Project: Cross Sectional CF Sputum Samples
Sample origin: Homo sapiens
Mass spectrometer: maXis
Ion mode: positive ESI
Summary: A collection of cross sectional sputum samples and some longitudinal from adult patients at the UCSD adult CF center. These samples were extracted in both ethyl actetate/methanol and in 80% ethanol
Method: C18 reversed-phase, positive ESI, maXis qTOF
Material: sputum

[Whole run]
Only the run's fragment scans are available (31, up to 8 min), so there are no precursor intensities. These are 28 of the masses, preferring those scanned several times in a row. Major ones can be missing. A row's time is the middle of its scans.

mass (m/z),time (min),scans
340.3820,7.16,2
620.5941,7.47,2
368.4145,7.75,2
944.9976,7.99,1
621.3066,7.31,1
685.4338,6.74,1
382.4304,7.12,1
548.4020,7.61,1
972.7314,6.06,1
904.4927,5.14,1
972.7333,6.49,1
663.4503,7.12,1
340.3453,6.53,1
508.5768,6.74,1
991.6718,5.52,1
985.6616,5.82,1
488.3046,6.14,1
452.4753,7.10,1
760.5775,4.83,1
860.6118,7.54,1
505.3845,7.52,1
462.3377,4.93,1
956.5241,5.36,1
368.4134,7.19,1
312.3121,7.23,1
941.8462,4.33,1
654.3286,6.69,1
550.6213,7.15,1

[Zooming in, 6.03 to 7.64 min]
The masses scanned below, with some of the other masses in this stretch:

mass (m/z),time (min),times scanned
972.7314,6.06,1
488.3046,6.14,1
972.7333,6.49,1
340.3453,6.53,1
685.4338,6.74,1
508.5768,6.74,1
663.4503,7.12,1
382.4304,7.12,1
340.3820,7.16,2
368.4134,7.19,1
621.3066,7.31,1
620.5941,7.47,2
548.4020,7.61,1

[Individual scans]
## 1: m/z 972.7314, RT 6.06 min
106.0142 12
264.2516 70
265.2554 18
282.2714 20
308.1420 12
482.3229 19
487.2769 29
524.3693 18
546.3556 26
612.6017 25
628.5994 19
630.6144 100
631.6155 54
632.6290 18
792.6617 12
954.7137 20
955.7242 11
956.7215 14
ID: Ion C54H102NO13+, likely [M+H]+ of C54H101NO13; structure open.

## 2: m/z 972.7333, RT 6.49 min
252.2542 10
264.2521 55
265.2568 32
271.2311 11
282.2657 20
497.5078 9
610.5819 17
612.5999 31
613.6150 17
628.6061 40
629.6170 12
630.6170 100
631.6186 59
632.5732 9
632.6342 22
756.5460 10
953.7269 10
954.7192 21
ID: Probably Hex2Cer 42:2;O2, C54H101NO13, as [M+H]+.

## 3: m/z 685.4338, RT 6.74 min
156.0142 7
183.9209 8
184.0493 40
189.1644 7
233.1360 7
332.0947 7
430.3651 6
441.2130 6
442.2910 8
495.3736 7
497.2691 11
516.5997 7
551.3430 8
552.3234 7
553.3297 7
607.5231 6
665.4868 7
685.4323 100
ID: Tentative composition C42H63NaO4P+. Another ion of the same compound would help confirm this.

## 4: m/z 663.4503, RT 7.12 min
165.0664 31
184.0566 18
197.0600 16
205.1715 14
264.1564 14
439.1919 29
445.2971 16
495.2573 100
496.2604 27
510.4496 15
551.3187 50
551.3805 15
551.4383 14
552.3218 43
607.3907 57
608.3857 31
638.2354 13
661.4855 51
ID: Composition C42H64O4P+; not identified further. This scan alone may not settle the call. Much of the strong signal is not assigned to this ion.

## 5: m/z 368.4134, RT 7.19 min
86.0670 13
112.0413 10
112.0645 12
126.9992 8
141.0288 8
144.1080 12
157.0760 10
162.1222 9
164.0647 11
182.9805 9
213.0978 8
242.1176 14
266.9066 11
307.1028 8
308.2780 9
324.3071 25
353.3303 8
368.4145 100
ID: Low-mass fragments fit 157.0760 C10H9N2+, 141.0288 C5H5N2O3+.

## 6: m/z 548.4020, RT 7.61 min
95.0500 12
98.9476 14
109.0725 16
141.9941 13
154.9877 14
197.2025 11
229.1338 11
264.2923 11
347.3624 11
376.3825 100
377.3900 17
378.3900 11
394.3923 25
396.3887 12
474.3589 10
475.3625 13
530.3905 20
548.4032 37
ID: Precursor loses H2O to 530.3905. Low-mass fragments fit 95.0500 C6H7O+.

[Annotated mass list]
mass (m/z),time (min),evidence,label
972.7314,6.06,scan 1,probably C54H101NO13 [M+H]+
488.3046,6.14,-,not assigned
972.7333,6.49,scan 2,"likely Hex2Cer 42:2;O2, C54H101NO13 [M+H]+"
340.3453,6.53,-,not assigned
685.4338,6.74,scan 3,tentatively C42H63NaO4P+
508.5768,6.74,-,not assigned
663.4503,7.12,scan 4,probably C42H64O4P+ (the spectrum may be mixed)
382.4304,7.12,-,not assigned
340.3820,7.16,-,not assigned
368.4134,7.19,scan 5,not assigned
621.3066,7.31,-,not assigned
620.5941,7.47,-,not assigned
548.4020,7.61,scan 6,not assigned